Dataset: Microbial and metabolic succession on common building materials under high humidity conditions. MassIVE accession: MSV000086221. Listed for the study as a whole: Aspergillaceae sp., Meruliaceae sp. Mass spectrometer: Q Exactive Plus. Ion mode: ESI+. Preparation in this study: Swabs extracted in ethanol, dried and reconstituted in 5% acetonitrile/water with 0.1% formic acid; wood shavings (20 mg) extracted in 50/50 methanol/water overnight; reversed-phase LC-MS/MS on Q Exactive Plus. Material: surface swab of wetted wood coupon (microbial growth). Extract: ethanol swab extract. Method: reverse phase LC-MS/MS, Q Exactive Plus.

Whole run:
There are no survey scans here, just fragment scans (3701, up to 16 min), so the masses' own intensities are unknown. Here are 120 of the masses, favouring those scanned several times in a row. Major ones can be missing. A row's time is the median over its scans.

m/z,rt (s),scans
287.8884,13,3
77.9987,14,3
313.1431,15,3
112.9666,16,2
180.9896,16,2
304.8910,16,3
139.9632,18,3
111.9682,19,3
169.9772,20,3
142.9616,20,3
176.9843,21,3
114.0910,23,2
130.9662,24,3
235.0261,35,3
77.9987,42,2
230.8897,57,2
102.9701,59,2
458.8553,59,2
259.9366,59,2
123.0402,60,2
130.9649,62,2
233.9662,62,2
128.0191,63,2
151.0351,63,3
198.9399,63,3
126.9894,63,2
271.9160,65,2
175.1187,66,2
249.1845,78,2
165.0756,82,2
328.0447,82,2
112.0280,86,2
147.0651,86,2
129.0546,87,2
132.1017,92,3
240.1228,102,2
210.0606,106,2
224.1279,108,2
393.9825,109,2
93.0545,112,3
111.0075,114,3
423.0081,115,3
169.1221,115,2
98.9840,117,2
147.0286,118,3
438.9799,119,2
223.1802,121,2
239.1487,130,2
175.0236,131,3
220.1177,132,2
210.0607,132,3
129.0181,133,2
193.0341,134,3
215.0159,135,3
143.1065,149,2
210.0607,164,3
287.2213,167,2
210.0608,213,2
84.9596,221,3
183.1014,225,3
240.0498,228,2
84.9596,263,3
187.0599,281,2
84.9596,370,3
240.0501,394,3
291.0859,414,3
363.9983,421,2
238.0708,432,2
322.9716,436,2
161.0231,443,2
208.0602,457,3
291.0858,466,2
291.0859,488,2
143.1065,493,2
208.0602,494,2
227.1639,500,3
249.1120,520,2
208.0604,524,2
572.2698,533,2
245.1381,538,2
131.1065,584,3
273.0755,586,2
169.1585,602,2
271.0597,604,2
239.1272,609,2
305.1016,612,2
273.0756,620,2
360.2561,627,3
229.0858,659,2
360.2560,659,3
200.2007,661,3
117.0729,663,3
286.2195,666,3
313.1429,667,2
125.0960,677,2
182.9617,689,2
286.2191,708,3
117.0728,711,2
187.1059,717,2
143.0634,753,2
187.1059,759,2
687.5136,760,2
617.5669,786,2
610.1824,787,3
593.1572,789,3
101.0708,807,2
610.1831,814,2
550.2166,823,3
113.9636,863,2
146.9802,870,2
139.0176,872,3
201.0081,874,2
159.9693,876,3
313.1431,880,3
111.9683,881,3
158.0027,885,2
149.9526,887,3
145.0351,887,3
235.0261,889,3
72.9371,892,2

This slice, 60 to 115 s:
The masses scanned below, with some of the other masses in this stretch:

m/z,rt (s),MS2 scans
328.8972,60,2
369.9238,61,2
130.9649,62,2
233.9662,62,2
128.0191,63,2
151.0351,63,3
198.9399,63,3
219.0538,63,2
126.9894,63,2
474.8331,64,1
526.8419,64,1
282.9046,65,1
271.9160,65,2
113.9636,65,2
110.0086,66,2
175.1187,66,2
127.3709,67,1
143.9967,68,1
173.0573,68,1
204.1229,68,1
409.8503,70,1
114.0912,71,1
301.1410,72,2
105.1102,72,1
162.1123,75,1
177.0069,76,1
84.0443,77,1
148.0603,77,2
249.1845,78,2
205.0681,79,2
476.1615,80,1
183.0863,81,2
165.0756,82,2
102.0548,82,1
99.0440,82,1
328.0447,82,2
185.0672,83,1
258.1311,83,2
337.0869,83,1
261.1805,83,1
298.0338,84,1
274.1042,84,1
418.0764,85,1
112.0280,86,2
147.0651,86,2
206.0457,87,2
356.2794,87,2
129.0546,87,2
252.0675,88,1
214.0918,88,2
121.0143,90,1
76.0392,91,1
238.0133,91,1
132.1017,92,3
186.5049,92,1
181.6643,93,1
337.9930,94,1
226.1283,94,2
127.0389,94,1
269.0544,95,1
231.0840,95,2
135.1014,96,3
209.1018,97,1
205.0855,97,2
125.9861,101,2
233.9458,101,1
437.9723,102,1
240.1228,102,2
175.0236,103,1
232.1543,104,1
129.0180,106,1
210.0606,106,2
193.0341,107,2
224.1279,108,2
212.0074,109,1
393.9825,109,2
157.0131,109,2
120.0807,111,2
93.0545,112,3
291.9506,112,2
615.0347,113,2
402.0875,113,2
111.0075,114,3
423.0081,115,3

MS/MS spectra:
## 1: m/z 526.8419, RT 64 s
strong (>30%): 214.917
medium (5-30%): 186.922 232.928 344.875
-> Likely inorganic or metal-containing ion. Confidence 0.80.

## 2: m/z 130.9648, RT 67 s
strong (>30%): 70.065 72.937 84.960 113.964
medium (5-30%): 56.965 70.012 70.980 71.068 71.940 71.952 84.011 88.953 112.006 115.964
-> Reads as calcium adduct ion (CaC3H2NONa+). This scan alone may not settle the call. Confidence 0.70.

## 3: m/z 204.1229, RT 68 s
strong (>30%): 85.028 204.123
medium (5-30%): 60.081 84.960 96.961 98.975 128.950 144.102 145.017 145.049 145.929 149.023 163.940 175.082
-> The ion is C9H18NO4+. Confidence 1.00.
Peak formulas, by exact mass:
60.081: C3H10N+ loss of C6H8O4
85.028: C4H5O2+ loss of C5H13NO2
144.102: C7H14NO2+ loss of C2H4O2
145.049: C6H9O4+ loss of C3H9N
204.123: C9H18NO4+ precursor

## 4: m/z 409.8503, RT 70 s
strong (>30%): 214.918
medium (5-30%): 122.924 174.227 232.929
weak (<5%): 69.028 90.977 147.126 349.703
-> Likely inorganic or metal-containing ion. Confidence 0.65.

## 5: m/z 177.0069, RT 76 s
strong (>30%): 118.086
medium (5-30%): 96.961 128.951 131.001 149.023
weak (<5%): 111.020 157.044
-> Neutral losses: CH2O2 to 131.001. No formula scored well. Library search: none.

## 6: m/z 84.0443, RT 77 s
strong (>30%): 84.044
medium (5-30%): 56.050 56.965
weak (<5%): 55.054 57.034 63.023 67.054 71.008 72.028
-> The ion is C4H6NO+. Possibly formed in the source. Confidence 1.00.
Peak formulas, by exact mass:
56.050: C3H6N+ loss of CO
57.034: C3H5O+ loss of HCN
84.044: C4H6NO+ precursor

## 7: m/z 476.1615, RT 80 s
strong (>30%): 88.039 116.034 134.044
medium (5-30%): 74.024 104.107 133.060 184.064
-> Low-mass fragments fit 116.034 C4H6NO3+, 104.107 C5H14NO+, 88.039 C3H6NO2+, 74.024 C2H4NO2+. No formula scored well. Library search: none.

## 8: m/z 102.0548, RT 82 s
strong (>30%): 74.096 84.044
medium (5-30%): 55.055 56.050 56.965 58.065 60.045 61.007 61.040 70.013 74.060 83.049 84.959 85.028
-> The ion is C4H8NO2+. Possibly formed in the source. Confidence 1.00.
Peak formulas, by exact mass:
56.050: C3H6N+ loss of CH2O2
58.065: C3H8N+ loss of CO2
60.045: C2H6NO+ loss of C2H2O
74.060: C3H8NO+ loss of CO
84.044: C4H6NO+ loss of H2O
85.028: C4H5O2+ loss of NH3

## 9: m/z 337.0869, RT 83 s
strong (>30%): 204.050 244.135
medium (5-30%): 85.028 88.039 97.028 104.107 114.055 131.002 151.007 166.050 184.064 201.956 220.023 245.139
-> Ion formula probably C11H17N2O10+. This scan alone may not settle the call. Much of the strong signal is not assigned to this ion.

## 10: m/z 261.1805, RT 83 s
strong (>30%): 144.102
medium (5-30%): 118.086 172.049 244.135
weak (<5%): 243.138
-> The ion is C12H25N2O4+. Confidence 0.95.
Peak formulas, by exact mass:
118.086: C5H12NO2+ loss of C7H13NO2
144.102: C7H14NO2+ loss of C5H11NO2

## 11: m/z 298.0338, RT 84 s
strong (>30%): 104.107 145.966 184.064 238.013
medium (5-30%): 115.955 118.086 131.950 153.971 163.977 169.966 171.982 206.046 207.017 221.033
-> Neutral losses: C2H4O2 to 238.013. Low-mass fragments fit 118.086 C5H12NO2+. No formula scored well. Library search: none.

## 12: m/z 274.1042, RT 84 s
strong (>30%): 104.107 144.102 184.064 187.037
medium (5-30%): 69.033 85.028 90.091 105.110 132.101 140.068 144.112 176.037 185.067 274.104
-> Low-mass fragments fit 144.102 C7H14NO2+, 104.107 C5H14NO+, 90.091 C4H12NO+, 85.028 C4H5O2+, 69.033 C4H5O+. Often a marker: 104.107 (choline); isomers are possible. No formula scored well. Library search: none.

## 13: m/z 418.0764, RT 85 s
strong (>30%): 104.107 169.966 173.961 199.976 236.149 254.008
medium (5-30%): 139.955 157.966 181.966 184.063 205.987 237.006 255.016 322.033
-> Reads as iron adduct ion (FeC12H26O12+). Confidence 0.56.

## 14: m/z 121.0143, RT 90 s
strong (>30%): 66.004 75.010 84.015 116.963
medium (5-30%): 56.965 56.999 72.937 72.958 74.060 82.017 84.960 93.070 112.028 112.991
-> Neutral losses: CH2O2 to 75.010, CH2O2 + H2O to 56.999. No formula scored well. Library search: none.

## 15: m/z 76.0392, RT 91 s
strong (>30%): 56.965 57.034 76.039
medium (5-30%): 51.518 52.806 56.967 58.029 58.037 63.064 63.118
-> The ion is C2H6NO2+. Much of the strong signal is not assigned to this ion.

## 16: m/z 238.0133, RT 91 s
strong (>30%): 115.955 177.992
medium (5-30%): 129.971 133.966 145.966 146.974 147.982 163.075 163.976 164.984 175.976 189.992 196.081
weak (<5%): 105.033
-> Likely inorganic or metal-containing ion. Confidence 0.80.

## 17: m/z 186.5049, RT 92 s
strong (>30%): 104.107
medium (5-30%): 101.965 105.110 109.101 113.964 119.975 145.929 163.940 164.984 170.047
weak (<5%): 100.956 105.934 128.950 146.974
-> No formula scored well. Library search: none.

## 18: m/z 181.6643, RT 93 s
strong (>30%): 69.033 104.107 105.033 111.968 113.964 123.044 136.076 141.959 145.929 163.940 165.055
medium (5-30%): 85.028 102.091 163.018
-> No formula scored well. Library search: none.

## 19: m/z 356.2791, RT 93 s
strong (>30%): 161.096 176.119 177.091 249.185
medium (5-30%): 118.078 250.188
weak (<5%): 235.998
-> Tentatively 1,4-bis(2-tert-butylperoxypropan-2-yl)benzene, CC(C)(C)OOC(C)(C)c1ccc(C(C)(C)OOC(C)(C)C)cc1 (C20H34O4, [M+NH4]+). Confidence 0.57.
Peak formulas, by exact mass:
118.078: C9H10+•
161.096: C11H13O+
176.119: C12H16O+•
177.091: C11H13O2+
Candidates for C20H34O4 [M+NH4]+, with the chance of each:
57% 1,4-bis(2-tert-butylperoxypropan-2-yl)benzene, CC(C)(C)OOC(C)(C)c1ccc(C(C)(C)OOC(C)(C)C)cc1
43% something else

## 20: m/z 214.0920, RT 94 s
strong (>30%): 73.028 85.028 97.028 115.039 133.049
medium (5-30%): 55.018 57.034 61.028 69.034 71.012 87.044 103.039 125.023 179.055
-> Ion C6H16NO7+, likely [M+NH4]+ of C6H12O7; structure open. Confidence 1.00.
Peak formulas, by exact mass:
55.018: C3H3O+
57.034: C3H5O+
61.028: C2H5O2+ loss of C4H11NO5
69.034: C4H5O+
71.012: C3H3O2+
73.028: C3H5O2+
85.028: C4H5O2+
87.044: C4H7O2+
97.028: C5H5O2+
103.039: C4H7O3+
115.039: C5H7O3+
125.023: C6H5O3+
133.049: C5H9O4+
179.055: C6H11O6+ loss of H2O + NH3
Candidates for C6H12O7 [M+NH4]+, with the chance of each:
49% Gluconic acid, O=C(O)C(O)C(O)C(O)C(O)CO
7% 1-(dioxiran-3-yl)pentane-1,2,3,4,5-pentol, OCC(O)C(O)C(O)C(O)C1OO1
6% 2,3,4,4,5-pentahydroxyhexanoic acid, CC(O)C(O)(O)C(O)C(O)C(=O)O
6% 2,3,4,4,6-pentahydroxyhexanoic acid, O=C(O)C(O)C(O)C(O)(O)CCO
32% something else

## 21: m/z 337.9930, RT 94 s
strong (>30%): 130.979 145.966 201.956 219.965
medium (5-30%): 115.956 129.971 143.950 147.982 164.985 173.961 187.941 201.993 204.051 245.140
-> Likely inorganic or metal-containing ion. Confidence 0.65.

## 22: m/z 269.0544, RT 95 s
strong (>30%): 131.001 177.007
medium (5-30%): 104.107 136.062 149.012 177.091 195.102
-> Reads as calcium adduct ion (CaC7H17O8+). Confidence 0.51.

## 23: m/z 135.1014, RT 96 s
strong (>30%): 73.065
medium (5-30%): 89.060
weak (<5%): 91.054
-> [M+H]+ of C6H14O3, probably 2-(2-Ethoxyethoxy)ethanol, CCOCCOCCO. Confidence 0.80.
Peak formulas, by exact mass:
73.065: C4H9O+ loss of C2H6O2
89.060: C4H9O2+ loss of C2H6O
Candidates for C6H14O3 [M+H]+, with the chance of each:
80% 2-(2-Ethoxyethoxy)ethanol, CCOCCOCCO
20% something else

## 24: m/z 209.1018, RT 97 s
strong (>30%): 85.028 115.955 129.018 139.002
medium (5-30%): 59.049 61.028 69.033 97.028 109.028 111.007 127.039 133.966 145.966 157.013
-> Ion C8H17O6+, likely [M+H]+ of C8H16O6; structure open. Confidence 0.94. Class: Organooxygen compounds.
Peak formulas, by exact mass:
59.049: C3H7O+ loss of C5H10O5
61.028: C2H5O2+ loss of C6H12O4
69.033: C4H5O+
85.028: C4H5O2+
97.028: C5H5O2+
109.028: C6H5O2+
111.007: C5H3O3+
127.039: C6H7O3+
129.018: C5H5O4+
Candidates for C8H16O6 [M+H]+, with the chance of each:
15% Eleutheroside C, CCOC1OC(CO)C(O)C(O)C1O
85% something else

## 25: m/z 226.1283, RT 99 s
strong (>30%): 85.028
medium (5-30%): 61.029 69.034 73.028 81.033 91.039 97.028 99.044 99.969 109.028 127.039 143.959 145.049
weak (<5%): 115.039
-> The ion is C8H20NO6+. Confidence 1.00.
Peak formulas, by exact mass:
61.029: C2H5O2+ loss of C6H15NO4
69.034: C4H5O+
73.028: C3H5O2+
81.033: C5H5O+
85.028: C4H5O2+
91.039: C3H7O3+ loss of C5H13NO3
97.028: C5H5O2+
99.044: C5H7O2+
109.028: C6H5O2+
115.039: C5H7O3+
127.039: C6H7O3+
145.049: C6H9O4+

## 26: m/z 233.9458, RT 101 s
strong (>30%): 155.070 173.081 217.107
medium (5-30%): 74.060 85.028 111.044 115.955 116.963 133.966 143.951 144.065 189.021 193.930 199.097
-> No formula scored well. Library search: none.

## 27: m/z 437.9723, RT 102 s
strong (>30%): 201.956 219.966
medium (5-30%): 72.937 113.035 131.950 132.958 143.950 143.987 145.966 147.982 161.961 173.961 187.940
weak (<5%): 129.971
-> Likely inorganic or metal-containing ion. Confidence 0.80.

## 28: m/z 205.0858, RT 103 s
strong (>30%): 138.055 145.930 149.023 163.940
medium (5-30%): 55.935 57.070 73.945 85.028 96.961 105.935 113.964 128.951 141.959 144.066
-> Ion formula probably C12H13O3+. This scan alone may not settle the call. Much of the strong signal is not assigned to this ion.

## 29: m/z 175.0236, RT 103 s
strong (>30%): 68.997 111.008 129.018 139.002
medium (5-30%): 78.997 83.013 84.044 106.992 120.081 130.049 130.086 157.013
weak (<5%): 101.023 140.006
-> The ion is C6H7O6+. Confidence 1.00.
Peak formulas, by exact mass:
68.997: C3HO2+ loss of C3H6O4
83.013: C4H3O2+ loss of C2H4O4
101.023: C4H5O3+ loss of C2H2O3
111.008: C5H3O3+ loss of CH2O2 + H2O
129.018: C5H5O4+ loss of CH2O2
157.013: C6H5O5+ loss of H2O

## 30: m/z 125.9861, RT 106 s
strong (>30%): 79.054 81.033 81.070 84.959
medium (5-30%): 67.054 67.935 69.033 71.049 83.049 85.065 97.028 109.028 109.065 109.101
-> No formula scored well. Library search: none.

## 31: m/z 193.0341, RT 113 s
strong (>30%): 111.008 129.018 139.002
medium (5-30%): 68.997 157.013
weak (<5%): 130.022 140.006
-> Citric acid, C6H8O7, [M+H]+, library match (level 2). SMILES O=C(O)CC(O)(CC(=O)O)C(=O)O.
Peak formulas, by exact mass:
68.997: C3HO2+ loss of C3H8O5
111.008: C5H3O3+
129.018: C5H5O4+ loss of CH2O2 + H2O
157.013: C6H5O5+ loss of 2 H2O

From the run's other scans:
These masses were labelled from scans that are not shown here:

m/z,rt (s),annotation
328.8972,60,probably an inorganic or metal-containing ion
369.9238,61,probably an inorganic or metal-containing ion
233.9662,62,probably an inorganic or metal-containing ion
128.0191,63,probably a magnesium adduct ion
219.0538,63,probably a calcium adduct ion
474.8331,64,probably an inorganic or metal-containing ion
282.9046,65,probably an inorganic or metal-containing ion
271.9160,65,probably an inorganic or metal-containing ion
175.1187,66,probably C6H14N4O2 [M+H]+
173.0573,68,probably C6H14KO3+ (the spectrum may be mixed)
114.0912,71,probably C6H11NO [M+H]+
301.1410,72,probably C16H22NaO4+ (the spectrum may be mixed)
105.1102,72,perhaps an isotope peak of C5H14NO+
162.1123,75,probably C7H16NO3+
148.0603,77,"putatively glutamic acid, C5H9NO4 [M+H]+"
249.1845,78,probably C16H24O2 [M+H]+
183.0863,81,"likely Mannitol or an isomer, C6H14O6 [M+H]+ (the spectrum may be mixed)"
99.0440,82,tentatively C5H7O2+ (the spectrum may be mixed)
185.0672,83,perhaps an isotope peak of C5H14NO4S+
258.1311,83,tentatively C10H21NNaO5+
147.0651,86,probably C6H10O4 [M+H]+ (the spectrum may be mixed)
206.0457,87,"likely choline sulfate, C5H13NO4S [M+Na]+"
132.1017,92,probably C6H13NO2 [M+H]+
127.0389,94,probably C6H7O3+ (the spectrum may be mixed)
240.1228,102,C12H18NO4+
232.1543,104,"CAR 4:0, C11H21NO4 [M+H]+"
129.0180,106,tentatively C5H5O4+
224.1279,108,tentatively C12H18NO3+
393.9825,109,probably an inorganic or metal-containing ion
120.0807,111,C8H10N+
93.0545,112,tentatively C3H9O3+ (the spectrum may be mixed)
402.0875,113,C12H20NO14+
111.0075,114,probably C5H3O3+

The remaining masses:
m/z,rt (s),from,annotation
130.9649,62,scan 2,probably a calcium adduct ion
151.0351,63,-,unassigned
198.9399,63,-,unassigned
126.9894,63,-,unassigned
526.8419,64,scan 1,probably an inorganic or metal-containing ion
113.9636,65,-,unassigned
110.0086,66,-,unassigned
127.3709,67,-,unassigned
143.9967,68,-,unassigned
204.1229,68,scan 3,C9H18NO4+
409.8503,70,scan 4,probably an inorganic or metal-containing ion
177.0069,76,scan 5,unassigned
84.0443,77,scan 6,C4H6NO+
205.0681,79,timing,probably [M+Na]+ of the molecule that gives 183.0863 (likely Mannitol or an isomer)
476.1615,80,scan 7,unassigned
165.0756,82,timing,probably [M+H-H2O]+ of the molecule that gives 183.0863 (likely Mannitol or an isomer)
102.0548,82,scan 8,C4H8NO2+
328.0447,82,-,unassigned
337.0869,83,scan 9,tentatively C11H17N2O10+ (the spectrum may be mixed)
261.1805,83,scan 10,C12H25N2O4+
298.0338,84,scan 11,unassigned
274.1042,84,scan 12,unassigned
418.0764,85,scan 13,probably an iron adduct ion
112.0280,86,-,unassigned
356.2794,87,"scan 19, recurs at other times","tentatively 1,4-bis(2-tert-butylperoxypropan-2-yl)benzene, C20H34O4 [M+NH4]+, usually a lab contaminant (perhaps background, or a peak's tail)"
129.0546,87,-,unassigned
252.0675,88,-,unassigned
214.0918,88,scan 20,probably C6H12O7 [M+NH4]+
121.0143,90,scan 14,unassigned
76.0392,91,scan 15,probably C2H6NO2+ (the spectrum may be mixed)
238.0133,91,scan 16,probably an inorganic or metal-containing ion
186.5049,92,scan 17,unassigned
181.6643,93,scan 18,unassigned
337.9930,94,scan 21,probably an inorganic or metal-containing ion
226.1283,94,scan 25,C8H20NO6+
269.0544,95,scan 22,probably a calcium adduct ion
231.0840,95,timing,probably [M+Na]+ of the molecule that gives 209.1018 (C8H16O6)
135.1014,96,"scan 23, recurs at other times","likely 2-(2-Ethoxyethoxy)ethanol, C6H14O3 [M+H]+, usually a lab contaminant (perhaps background, or a peak's tail)"
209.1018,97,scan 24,probably C8H16O6 [M+H]+
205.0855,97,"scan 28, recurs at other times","tentatively C12H13O3+ (the spectrum may be mixed) (perhaps background, or a peak's tail)"
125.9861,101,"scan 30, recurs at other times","unassigned (perhaps background, or a peak's tail)"
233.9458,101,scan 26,unassigned
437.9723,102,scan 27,probably an inorganic or metal-containing ion
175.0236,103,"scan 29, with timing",probably [M+H-H2O]+ of the molecule that gives 193.0341 (putatively Citric acid)
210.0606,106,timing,probably [M+NH4]+ of the molecule that gives 193.0341 (putatively Citric acid)
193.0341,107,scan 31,"putatively Citric acid, C6H8O7 [M+H]+"
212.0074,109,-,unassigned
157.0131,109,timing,probably [M+H-2H2O]+ of the molecule that gives 193.0341 (putatively Citric acid)
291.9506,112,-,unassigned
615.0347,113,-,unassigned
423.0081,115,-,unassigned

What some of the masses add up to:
- At 81 s, 3 masses probably come from one molecule, likely Mannitol or an isomer (C6H14O6): 183.0863 [M+H]+, 205.0681 [M+Na]+ and 165.0756 [M+H-H2O]+.
- At 97 s, 2 masses probably come from one molecule, C8H16O6: 209.1018 [M+H]+ and 231.0840 [M+Na]+.
- At 107 s, 4 masses probably come from one molecule, putatively Citric acid (C6H8O7): 193.0341 [M+H]+, 210.0606 [M+NH4]+, 175.0236 [M+H-H2O]+ and 157.0131 [M+H-2H2O]+.